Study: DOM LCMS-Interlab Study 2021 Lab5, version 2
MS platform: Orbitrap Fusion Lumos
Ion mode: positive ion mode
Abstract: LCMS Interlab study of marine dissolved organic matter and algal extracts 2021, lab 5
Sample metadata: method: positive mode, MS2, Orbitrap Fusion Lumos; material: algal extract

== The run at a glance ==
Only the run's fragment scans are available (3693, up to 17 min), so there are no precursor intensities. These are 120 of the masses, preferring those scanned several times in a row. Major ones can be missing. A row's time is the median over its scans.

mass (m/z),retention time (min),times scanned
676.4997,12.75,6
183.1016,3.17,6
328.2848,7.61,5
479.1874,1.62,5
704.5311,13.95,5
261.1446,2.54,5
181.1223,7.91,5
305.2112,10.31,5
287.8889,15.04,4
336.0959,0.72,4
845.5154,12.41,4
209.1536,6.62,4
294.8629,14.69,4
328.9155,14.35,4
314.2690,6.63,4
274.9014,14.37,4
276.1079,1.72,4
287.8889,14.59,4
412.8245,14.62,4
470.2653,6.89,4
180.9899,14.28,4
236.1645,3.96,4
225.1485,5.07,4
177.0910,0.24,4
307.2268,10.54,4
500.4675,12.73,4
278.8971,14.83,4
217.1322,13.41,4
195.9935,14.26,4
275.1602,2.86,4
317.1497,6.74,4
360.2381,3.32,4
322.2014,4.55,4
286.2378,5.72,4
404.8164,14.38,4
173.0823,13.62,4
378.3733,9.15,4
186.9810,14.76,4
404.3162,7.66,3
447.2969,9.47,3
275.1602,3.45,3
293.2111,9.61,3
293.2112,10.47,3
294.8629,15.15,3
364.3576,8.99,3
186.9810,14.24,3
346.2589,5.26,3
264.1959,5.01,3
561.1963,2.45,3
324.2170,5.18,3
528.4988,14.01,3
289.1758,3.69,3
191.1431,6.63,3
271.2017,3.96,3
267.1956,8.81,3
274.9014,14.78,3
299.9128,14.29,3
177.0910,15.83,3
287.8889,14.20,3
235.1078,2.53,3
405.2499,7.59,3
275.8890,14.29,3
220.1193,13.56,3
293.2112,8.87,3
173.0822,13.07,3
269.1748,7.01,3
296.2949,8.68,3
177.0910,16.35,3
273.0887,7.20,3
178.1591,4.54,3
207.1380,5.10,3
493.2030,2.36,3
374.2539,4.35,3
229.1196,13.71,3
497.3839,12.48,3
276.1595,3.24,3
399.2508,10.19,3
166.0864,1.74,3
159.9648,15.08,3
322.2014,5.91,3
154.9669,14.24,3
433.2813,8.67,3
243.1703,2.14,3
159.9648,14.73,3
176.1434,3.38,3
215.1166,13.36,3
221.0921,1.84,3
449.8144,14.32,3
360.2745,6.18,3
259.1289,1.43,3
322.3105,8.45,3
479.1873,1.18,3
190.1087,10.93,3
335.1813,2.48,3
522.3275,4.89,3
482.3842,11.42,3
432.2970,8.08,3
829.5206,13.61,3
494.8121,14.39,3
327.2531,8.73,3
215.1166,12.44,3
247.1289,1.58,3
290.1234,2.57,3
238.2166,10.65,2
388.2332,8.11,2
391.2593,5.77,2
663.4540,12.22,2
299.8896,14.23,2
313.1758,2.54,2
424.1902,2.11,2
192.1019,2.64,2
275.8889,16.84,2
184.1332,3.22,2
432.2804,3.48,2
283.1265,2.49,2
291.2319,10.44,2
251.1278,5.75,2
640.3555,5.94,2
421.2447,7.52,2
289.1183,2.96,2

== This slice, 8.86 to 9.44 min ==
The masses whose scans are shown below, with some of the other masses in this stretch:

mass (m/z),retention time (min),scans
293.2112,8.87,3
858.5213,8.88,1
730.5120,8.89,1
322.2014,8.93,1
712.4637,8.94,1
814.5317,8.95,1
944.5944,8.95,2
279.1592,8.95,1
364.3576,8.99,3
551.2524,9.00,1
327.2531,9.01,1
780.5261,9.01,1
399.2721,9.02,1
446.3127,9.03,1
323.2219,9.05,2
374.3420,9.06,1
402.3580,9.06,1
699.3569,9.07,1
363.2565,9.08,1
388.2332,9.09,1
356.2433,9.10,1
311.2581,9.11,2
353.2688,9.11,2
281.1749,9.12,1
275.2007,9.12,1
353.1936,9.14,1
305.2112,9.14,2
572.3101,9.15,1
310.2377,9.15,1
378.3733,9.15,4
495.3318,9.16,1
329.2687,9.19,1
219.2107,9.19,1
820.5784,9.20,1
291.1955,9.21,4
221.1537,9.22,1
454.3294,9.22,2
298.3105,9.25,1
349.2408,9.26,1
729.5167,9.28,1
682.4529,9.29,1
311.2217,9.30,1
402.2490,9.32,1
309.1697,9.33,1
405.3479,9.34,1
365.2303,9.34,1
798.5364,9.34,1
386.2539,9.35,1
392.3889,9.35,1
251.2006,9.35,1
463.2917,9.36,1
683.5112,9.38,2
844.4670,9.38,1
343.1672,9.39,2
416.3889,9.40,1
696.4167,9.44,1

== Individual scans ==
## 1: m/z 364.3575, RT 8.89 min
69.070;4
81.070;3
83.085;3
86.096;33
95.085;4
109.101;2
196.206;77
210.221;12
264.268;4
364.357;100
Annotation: Tentative composition C24H46NO+. Confidence 0.84.
Assigned peaks: 69.070 C5H9+; 86.096 C5H12N+; 95.085 C7H11+; 196.206 C13H26N+; 210.221 C14H28N+; 264.268 C18H34N+; 364.357 precursor

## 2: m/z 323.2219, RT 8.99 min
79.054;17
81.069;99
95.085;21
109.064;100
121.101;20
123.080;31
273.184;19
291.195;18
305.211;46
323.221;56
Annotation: Ion formula C19H31O4+; adduct and structure open. Confidence 1.00.
Assigned peaks: 79.054 C6H7+; 81.069 C6H9+; 95.085 C7H11+; 109.064 C7H9O+; 121.101 C9H13+; 123.080 C8H11O+; 273.184 C18H25O2+; 291.195 C18H27O3+ (loss of CH4O); 305.211 C19H29O3+ (loss of H2O); 323.221 precursor

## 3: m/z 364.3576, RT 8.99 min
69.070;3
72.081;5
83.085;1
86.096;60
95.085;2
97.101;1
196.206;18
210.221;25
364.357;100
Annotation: Tentative composition C24H46NO+. Confidence 0.84.
Assigned peaks: 69.070 C5H9+; 72.081 C4H10N+; 86.096 C5H12N+; 196.206 C13H26N+; 210.221 C14H28N+; 364.357 precursor

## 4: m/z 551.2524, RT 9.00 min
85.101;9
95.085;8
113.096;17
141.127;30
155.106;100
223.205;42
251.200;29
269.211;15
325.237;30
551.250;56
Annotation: Tentative formulas, best first: C23H37F2N4O9+, score 0.80; C25H43O11S+, score 0.14. If right, neutral C23H36F2N4O9, [M+H]+. Assuming C23H37F2N4O9+: peaks explained: 325.237 C19H33O4+, 269.211 C16H29O3+, 251.200 C16H27O2+, 223.205 C15H27O+, 155.106 C9H15O2+, 141.127 C9H17O+, 113.096 C7H13O+, 95.085 C7H11+, 85.101 C6H13+.

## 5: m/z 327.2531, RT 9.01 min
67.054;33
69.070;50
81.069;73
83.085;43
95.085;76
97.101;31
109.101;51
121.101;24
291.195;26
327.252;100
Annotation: Ion formula C19H35O4+; adduct and structure open. Confidence 1.00.
Assigned peaks: 67.054 C5H7+; 69.070 C5H9+; 81.069 C6H9+; 83.085 C6H11+; 95.085 C7H11+; 97.101 C7H13+; 109.101 C8H13+; 121.101 C9H13+; 327.252 precursor

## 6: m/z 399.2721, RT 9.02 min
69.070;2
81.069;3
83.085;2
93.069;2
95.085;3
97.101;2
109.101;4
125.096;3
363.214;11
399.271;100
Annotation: By mass alone: 125.096 C8H13O+, 109.101 C8H13+, 97.101 C7H13+, 95.085 C7H11+, 93.069 C7H9+, 83.085 C6H11+, 81.069 C6H9+, 69.070 C5H9+.

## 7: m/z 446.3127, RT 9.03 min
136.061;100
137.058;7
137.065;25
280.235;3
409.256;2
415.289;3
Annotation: Tentative composition C24H40N5O3+. Confidence 0.52.
Assigned peaks: 136.061 C5H6N5+
Ranked candidates for C24H39N5O3 [M+H]+: COC(=O)CCCCCCCCCCCCCCCCC(=O)Nc1ncnc2nc[nH]c12 (in silico) 0.11; other 0.89

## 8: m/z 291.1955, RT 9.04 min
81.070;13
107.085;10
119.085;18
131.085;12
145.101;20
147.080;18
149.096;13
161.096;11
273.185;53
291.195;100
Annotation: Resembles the [M+H-2H2O]+ spectrum of FA 18:2;O3 (m/z 293.2111); the precursor differs by -H2. (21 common, 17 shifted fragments) Ion formula C18H27O3+. The scaffold is a hypothesis.
Assigned peaks: 81.070 C6H9+; 107.085 C8H11+; 119.085 C9H11+; 131.085 C10H11+; 145.101 C11H13+; 147.080 C10H11O+; 149.096 C10H13O+; 161.096 C11H13O+; 273.185 C18H25O2+ (loss of H2O); 291.195 precursor

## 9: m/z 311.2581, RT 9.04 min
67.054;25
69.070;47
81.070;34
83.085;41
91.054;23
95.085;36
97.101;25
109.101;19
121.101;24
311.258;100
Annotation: Ion formula C19H35O3+; adduct and structure open. Confidence 1.00. Likely class: Glycerolipids.
Assigned peaks: 67.054 C5H7+; 69.070 C5H9+; 81.070 C6H9+; 83.085 C6H11+; 91.054 C7H7+; 95.085 C7H11+; 97.101 C7H13+; 109.101 C8H13+; 121.101 C9H13+; 311.258 precursor

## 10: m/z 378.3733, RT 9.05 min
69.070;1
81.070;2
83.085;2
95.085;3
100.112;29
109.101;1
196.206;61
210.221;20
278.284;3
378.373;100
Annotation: Ion formula C25H48NO+; adduct and structure open. Confidence 0.96.
Assigned peaks: 83.085 C6H11+; 95.085 C7H11+; 100.112 C6H14N+; 196.206 C13H26N+; 210.221 C14H28N+; 278.284 C19H36N+; 378.373 precursor

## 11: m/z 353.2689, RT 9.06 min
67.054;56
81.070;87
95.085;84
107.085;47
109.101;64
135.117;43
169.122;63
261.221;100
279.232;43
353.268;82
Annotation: Lipid MG 18:3 (C21H36O4, [M+H]+); chains and positions are not fixed. Confidence 0.90.
Assigned peaks: 67.054 C5H7+; 81.070 C6H9+; 95.085 C7H11+; 107.085 C8H11+; 109.101 C8H13+; 135.117 C10H15+; 169.122 C10H17O2+; 261.221 C18H29O+ (loss of C3H8O3); 279.232 C18H31O2+ (loss of C3H6O2); 353.268 precursor

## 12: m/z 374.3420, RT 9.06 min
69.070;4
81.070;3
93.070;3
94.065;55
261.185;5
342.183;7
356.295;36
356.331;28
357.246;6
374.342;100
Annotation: Tentative composition C25H44NO+. Confidence 0.62.
Assigned peaks: 69.070 C5H9+; 81.070 C6H9+; 93.070 C7H9+; 94.065 C6H8N+; 356.331 C25H42N+ (loss of H2O); 374.342 precursor

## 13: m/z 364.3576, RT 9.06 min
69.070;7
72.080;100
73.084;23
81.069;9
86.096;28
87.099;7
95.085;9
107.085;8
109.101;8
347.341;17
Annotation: Ion formula C24H46NO+; adduct and structure open. This scan alone may not settle the call. Confidence 0.97.
Assigned peaks: 69.070 C5H9+; 72.080 C4H10N+; 81.069 C6H9+; 86.096 C5H12N+; 95.085 C7H11+; 107.085 C8H11+; 109.101 C8H13+
Ranked candidates for C24H47NO2 [M+H-H2O]+: 3-methyl-2-[[(Z)-octadec-9-enyl]amino]pentanoic acid, CCCCCCCCC=CCCCCCCCCNC(C(=O)O)C(C)CC 0.07; 4-methyl-2-[[(Z)-octadec-9-enyl]amino]pentanoic acid, CCCCCCCCC=CCCCCCCCCNC(CC(C)C)C(=O)O 0.04; other 0.89

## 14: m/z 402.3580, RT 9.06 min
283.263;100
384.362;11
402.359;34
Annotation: Ion formula C23H48NO4+; adduct and structure open. Confidence 0.98.
Assigned peaks: 283.263 C18H35O2+; 402.359 precursor

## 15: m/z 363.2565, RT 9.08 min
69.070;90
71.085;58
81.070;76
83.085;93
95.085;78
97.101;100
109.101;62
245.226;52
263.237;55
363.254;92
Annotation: Tentative formulas, best first: C19H39O4S+, score 0.71. If right, neutral C19H38O4S, [M+H]+. Assuming C19H39O4S+: assigned ions: 263.237 C18H31O+, 245.226 C18H29+, 109.101 C8H13+, 97.101 C7H13+, 95.085 C7H11+, 83.085 C6H11+, 81.070 C6H9+, 71.085 C5H11+, 69.070 C5H9+.

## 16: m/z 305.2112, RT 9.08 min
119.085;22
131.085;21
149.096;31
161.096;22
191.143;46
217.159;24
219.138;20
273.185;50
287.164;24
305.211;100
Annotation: Ion formula C19H29O3+; adduct and structure open. Confidence 1.00.
Assigned peaks: 119.085 C9H11+; 131.085 C10H11+; 149.096 C10H13O+; 161.096 C11H13O+; 191.143 C13H19O+; 217.159 C15H21O+ (loss of C4H8O2); 219.138 C14H19O2+ (loss of C5H10O); 273.185 C18H25O2+ (loss of CH4O); 305.211 precursor

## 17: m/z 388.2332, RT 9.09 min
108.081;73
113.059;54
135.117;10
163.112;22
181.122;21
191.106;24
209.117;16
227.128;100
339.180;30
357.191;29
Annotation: Ion formula C19H34NO7+; adduct and structure open. Confidence 1.00.
Assigned peaks: 113.059 C6H9O2+; 135.117 C10H15+; 163.112 C11H15O+; 181.122 C11H17O2+; 191.106 C12H15O2+; 209.117 C12H17O3+; 227.128 C12H19O4+; 339.180 C18H27O6+; 357.191 C18H29O7+ (loss of CH5N)

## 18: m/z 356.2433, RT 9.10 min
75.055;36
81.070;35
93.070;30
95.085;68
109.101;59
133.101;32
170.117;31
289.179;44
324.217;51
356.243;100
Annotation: Ion formula C19H34NO5+; adduct and structure open. Confidence 0.96.
Assigned peaks: 81.070 C6H9+; 93.070 C7H9+; 95.085 C7H11+; 109.101 C8H13+; 133.101 C10H13+; 170.117 C9H16NO2+; 289.179 C18H25O3+; 324.217 C18H30NO4+ (loss of CH4O); 356.243 precursor

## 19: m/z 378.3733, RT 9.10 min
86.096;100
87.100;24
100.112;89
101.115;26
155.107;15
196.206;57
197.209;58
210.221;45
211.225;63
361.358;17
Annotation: Tentative composition C25H48NO+. Confidence 0.79.
Assigned peaks: 86.096 C5H12N+; 100.112 C6H14N+; 196.206 C13H26N+; 210.221 C14H28N+

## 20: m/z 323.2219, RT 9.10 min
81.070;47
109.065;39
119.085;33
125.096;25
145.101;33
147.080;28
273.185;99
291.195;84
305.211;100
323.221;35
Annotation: Ion formula C19H31O4+; adduct and structure open. Confidence 1.00.
Assigned peaks: 81.070 C6H9+; 109.065 C7H9O+; 119.085 C9H11+; 125.096 C8H13O+; 145.101 C11H13+; 147.080 C10H11O+; 273.185 C18H25O2+; 291.195 C18H27O3+ (loss of CH4O); 305.211 C19H29O3+ (loss of H2O); 323.221 precursor

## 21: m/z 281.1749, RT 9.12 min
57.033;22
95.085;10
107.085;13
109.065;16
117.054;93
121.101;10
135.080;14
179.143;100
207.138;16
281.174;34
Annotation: Ion formula C16H25O4+; adduct and structure open. Confidence 0.98.
Assigned peaks: 57.033 C3H5O+; 95.085 C7H11+; 107.085 C8H11+; 109.065 C7H9O+; 117.054 C5H9O3+; 121.101 C9H13+; 135.080 C9H11O+; 179.143 C12H19O+; 207.138 C13H19O2+ (loss of C3H6O2); 281.174 precursor

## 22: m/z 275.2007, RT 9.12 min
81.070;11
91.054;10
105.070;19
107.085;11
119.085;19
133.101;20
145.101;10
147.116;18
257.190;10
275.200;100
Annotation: Ion formula C18H27O2+; adduct and structure open. Confidence 1.00. Likely class: Fatty Acyls.
Assigned peaks: 81.070 C6H9+; 91.054 C7H7+; 105.070 C8H9+; 107.085 C8H11+; 119.085 C9H11+; 133.101 C10H13+; 145.101 C11H13+; 147.116 C11H15+; 257.190 C18H25O+ (loss of H2O); 275.200 precursor

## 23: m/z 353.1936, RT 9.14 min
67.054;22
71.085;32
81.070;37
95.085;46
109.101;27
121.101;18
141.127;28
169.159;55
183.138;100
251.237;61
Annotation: Tentative composition C17H30NaO6+. Another ion of the same compound would help confirm this. Confidence 0.70.
Assigned peaks: 67.054 C5H7+; 71.085 C5H11+; 81.070 C6H9+; 95.085 C7H11+; 109.101 C8H13+; 121.101 C9H13+; 141.127 C9H17O+; 169.159 C11H21O+; 183.138 C11H19O2+

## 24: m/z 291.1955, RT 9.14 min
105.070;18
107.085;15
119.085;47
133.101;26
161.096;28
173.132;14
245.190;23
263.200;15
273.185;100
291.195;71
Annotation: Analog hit: Prostaglandin A1 | CCCCCC(O)C=CC1C=CC(=O)C1CCCCCCC(=O)O | [M+H-H2O]+ | delta -28.0313 | -C2H4. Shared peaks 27, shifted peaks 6. That gives C18H27O3+. The formula is firmer than the structure.
Assigned peaks: 105.070 C8H9+; 107.085 C8H11+; 119.085 C9H11+; 133.101 C10H13+; 161.096 C11H13O+; 173.132 C13H17+; 245.190 C17H25O+ (loss of CH2O2); 273.185 C18H25O2+ (loss of H2O); 291.195 precursor

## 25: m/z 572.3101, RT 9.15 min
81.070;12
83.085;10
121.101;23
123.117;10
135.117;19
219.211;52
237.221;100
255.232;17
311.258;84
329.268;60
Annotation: Probably SQMG 16:1, C25H46O11S, as [M+NH4]+. Confidence 0.79.
Assigned peaks: 81.070 C6H9+; 83.085 C6H11+; 121.101 C9H13+; 123.117 C9H15+; 135.117 C10H15+; 219.211 C16H27+; 237.221 C16H29O+; 255.232 C16H31O2+; 311.258 C19H35O3+; 329.268 C19H37O4+

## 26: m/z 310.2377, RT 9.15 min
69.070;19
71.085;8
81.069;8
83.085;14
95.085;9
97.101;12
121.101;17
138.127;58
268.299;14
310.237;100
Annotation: Ion formula C18H32NO3+; adduct and structure open. Confidence 0.99.
Assigned peaks: 69.070 C5H9+; 71.085 C5H11+; 81.069 C6H9+; 83.085 C6H11+; 95.085 C7H11+; 97.101 C7H13+; 121.101 C9H13+; 138.127 C9H16N+; 310.237 precursor

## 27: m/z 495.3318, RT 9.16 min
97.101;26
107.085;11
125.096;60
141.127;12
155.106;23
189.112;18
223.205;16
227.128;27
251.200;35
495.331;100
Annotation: Tentative composition C28H47O7+. Confidence 0.84.
Assigned peaks: 97.101 C7H13+; 107.085 C8H11+; 125.096 C8H13O+; 141.127 C9H17O+; 155.106 C9H15O2+; 189.112 C9H17O4+; 223.205 C15H27O+; 227.128 C12H19O4+; 251.200 C16H27O2+; 495.331 precursor

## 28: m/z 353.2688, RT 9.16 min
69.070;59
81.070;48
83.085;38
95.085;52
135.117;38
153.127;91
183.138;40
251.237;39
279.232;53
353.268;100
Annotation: Tentatively the lipid MG 18:2;O (C21H38O5, [M+H-H2O]+). Confidence 0.52.
Assigned peaks: 69.070 C5H9+; 81.070 C6H9+; 83.085 C6H11+; 95.085 C7H11+; 135.117 C10H15+; 153.127 C10H17O+; 183.138 C11H19O2+; 251.237 C17H31O+; 279.232 C18H31O2+ (loss of C3H6O2); 353.268 precursor

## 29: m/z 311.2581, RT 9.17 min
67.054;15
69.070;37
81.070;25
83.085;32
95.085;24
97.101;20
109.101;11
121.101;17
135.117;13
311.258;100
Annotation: Ion formula C19H35O3+; adduct and structure open. Confidence 1.00. Likely class: Glycerolipids. Possibly formed in the source.
Assigned peaks: 67.054 C5H7+; 69.070 C5H9+; 81.070 C6H9+; 83.085 C6H11+; 95.085 C7H11+; 97.101 C7H13+; 109.101 C8H13+; 121.101 C9H13+; 135.117 C10H15+; 311.258 precursor

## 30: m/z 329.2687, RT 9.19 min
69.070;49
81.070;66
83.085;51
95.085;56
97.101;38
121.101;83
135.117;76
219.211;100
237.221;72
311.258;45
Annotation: Ion formula C19H37O4+; adduct and structure open. Confidence 1.00. Likely class: Glycerolipids.
Assigned peaks: 69.070 C5H9+; 81.070 C6H9+; 83.085 C6H11+; 95.085 C7H11+; 97.101 C7H13+; 121.101 C9H13+; 135.117 C10H15+; 219.211 C16H27+; 237.221 C16H29O+ (loss of C3H8O3); 311.258 C19H35O3+ (loss of H2O)

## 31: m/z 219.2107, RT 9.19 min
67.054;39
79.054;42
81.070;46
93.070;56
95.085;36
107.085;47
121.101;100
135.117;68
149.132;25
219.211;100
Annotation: Ion formula C16H27+; adduct and structure open. Possibly formed in the source. Confidence 1.00.
Assigned peaks: 67.054 C5H7+; 79.054 C6H7+; 81.070 C6H9+; 93.070 C7H9+; 95.085 C7H11+; 107.085 C8H11+; 121.101 C9H13+ (loss of C7H14); 135.117 C10H15+ (loss of C6H12); 149.132 C11H17+ (loss of C5H10); 219.211 precursor

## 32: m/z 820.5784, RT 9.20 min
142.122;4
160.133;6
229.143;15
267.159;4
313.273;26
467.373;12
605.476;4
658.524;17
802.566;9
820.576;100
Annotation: Tentatively the lipid Hex2Cer 31:1;O2 (C43H81NO13, [M+H]+). Confidence 0.54.
Assigned peaks: 142.122 C8H16NO+; 160.133 C8H18NO2+; 229.143 C12H21O4+; 267.159 C15H23O4+; 313.273 C19H37O3+; 467.373 C28H51O5+; 658.524 C37H72NO8+; 802.566 C43H80NO12+ (loss of H2O); 820.576 precursor

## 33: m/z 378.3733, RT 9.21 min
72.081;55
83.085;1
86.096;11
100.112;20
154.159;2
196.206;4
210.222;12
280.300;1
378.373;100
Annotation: Ion C25H48NO+, likely [M+H]+ of C25H47NO; structure open. Confidence 0.74.
Assigned peaks: 72.081 C4H10N+; 86.096 C5H12N+; 100.112 C6H14N+; 196.206 C13H26N+; 210.222 C14H28N+; 378.373 precursor

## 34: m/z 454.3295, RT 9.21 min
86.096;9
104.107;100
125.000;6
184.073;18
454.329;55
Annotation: Probably LPC O-14:0, C22H48NO6P, as [M+H]+. Confidence 0.80.
Assigned peaks: 86.096 C5H12N+; 104.107 C5H14NO+; 125.000 C2H6O4P+; 184.073 C5H15NO4P+; 454.329 precursor

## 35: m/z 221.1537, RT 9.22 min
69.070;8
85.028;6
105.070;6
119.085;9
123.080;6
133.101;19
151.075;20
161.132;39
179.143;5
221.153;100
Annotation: Ion formula C14H21O2+; adduct and structure open. Confidence 0.99.
Assigned peaks: 69.070 C5H9+; 85.028 C4H5O2+; 105.070 C8H9+; 119.085 C9H11+; 123.080 C8H11O+ (loss of C6H10O); 133.101 C10H13+ (loss of C4H8O2); 151.075 C9H11O2+ (loss of C5H10); 161.132 C12H17+ (loss of C2H4O2); 179.143 C12H19O+ (loss of C2H2O); 221.153 precursor

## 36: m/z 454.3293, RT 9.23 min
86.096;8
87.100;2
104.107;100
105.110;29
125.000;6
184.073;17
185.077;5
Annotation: Probably LPC O-14:0, C22H48NO6P, as [M+H]+. Confidence 0.78.
Assigned peaks: 86.096 C5H12N+; 104.107 C5H14NO+; 125.000 C2H6O4P+; 184.073 C5H15NO4P+

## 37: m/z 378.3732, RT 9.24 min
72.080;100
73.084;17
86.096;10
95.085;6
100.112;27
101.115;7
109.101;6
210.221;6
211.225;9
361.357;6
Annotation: Tentative composition C25H48NO+. Confidence 0.79.
Assigned peaks: 72.080 C4H10N+; 86.096 C5H12N+; 95.085 C7H11+; 100.112 C6H14N+; 109.101 C8H13+; 210.221 C14H28N+

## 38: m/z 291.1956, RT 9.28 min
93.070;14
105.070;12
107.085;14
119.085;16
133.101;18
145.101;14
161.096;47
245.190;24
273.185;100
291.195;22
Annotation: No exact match. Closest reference: parthenolide, C=C1C(=O)OC2C1CCC(C)=CCCC1(C)OC21 ([M+H]+ 249.1485), shifted by +42.0470 (+C3H6). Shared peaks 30, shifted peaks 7. That gives C18H26O3 ([M+H]+). The scaffold is a hypothesis.
Assigned peaks: 93.070 C7H9+; 105.070 C8H9+; 107.085 C8H11+; 119.085 C9H11+; 133.101 C10H13+; 145.101 C11H13+; 161.096 C11H13O+; 245.190 C17H25O+ (loss of CH2O2); 273.185 C18H25O2+ (loss of H2O); 291.195 precursor

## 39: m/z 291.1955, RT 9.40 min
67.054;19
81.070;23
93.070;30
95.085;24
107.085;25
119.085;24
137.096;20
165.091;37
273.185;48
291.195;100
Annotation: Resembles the [M+H-2H2O]+ spectrum of FA 18:2;O3 (m/z 293.2111); the precursor differs by -H2. 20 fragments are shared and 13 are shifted. That gives C18H27O3+. The scaffold is a hypothesis.
Assigned peaks: 67.054 C5H7+; 81.070 C6H9+; 93.070 C7H9+; 95.085 C7H11+; 107.085 C8H11+; 119.085 C9H11+; 137.096 C9H13O+; 273.185 C18H25O2+ (loss of H2O); 291.195 precursor

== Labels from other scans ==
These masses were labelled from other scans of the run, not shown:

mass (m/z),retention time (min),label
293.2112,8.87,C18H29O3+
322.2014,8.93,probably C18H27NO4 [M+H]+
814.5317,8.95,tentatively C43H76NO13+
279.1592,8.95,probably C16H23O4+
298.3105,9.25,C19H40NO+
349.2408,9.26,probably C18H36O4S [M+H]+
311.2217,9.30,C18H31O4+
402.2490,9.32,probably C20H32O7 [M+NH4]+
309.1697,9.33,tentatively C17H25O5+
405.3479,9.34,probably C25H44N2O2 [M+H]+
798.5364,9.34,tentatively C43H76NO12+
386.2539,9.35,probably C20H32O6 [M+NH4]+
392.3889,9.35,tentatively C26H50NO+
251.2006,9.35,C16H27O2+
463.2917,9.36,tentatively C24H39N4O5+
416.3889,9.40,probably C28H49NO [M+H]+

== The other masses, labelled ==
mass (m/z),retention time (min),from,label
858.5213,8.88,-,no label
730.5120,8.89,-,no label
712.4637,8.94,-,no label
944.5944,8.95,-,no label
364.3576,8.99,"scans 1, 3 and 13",tentatively C24H46NO+
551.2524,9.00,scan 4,no label
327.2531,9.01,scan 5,C19H35O4+
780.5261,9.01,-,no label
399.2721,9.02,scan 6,no label
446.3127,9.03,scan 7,tentatively C24H40N5O3+
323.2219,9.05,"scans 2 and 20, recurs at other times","C19H31O4+ (perhaps background, or a peak's tail)"
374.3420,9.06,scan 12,tentatively C25H44NO+
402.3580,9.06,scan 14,C23H48NO4+
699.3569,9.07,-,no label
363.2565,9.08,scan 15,no label
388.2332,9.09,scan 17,C19H34NO7+
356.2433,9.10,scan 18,C19H34NO5+
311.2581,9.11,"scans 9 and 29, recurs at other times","C19H35O3+ (perhaps background, or a peak's tail)"
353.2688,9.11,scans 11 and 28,"MG 18:3, C21H36O4 [M+H]+"
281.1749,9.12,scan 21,C16H25O4+
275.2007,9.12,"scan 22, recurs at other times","C18H27O2+ (perhaps background, or a peak's tail)"
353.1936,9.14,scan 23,tentatively C17H30NaO6+
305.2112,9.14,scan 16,C19H29O3+
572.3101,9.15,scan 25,"likely SQMG 16:1, C25H46O11S [M+NH4]+"
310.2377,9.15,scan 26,C18H32NO3+
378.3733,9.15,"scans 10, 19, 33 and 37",probably C25H47NO [M+H]+
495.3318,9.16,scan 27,tentatively C28H47O7+
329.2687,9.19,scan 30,C19H37O4+
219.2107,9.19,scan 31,C16H27+
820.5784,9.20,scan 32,"tentatively Hex2Cer 31:1;O2, C43H81NO13 [M+H]+"
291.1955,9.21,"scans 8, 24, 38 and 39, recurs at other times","probably C18H26O3 [M+H]+ (perhaps background, or a peak's tail)"
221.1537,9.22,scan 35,C14H21O2+
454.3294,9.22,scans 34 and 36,"likely LPC O-14:0, C22H48NO6P [M+H]+"
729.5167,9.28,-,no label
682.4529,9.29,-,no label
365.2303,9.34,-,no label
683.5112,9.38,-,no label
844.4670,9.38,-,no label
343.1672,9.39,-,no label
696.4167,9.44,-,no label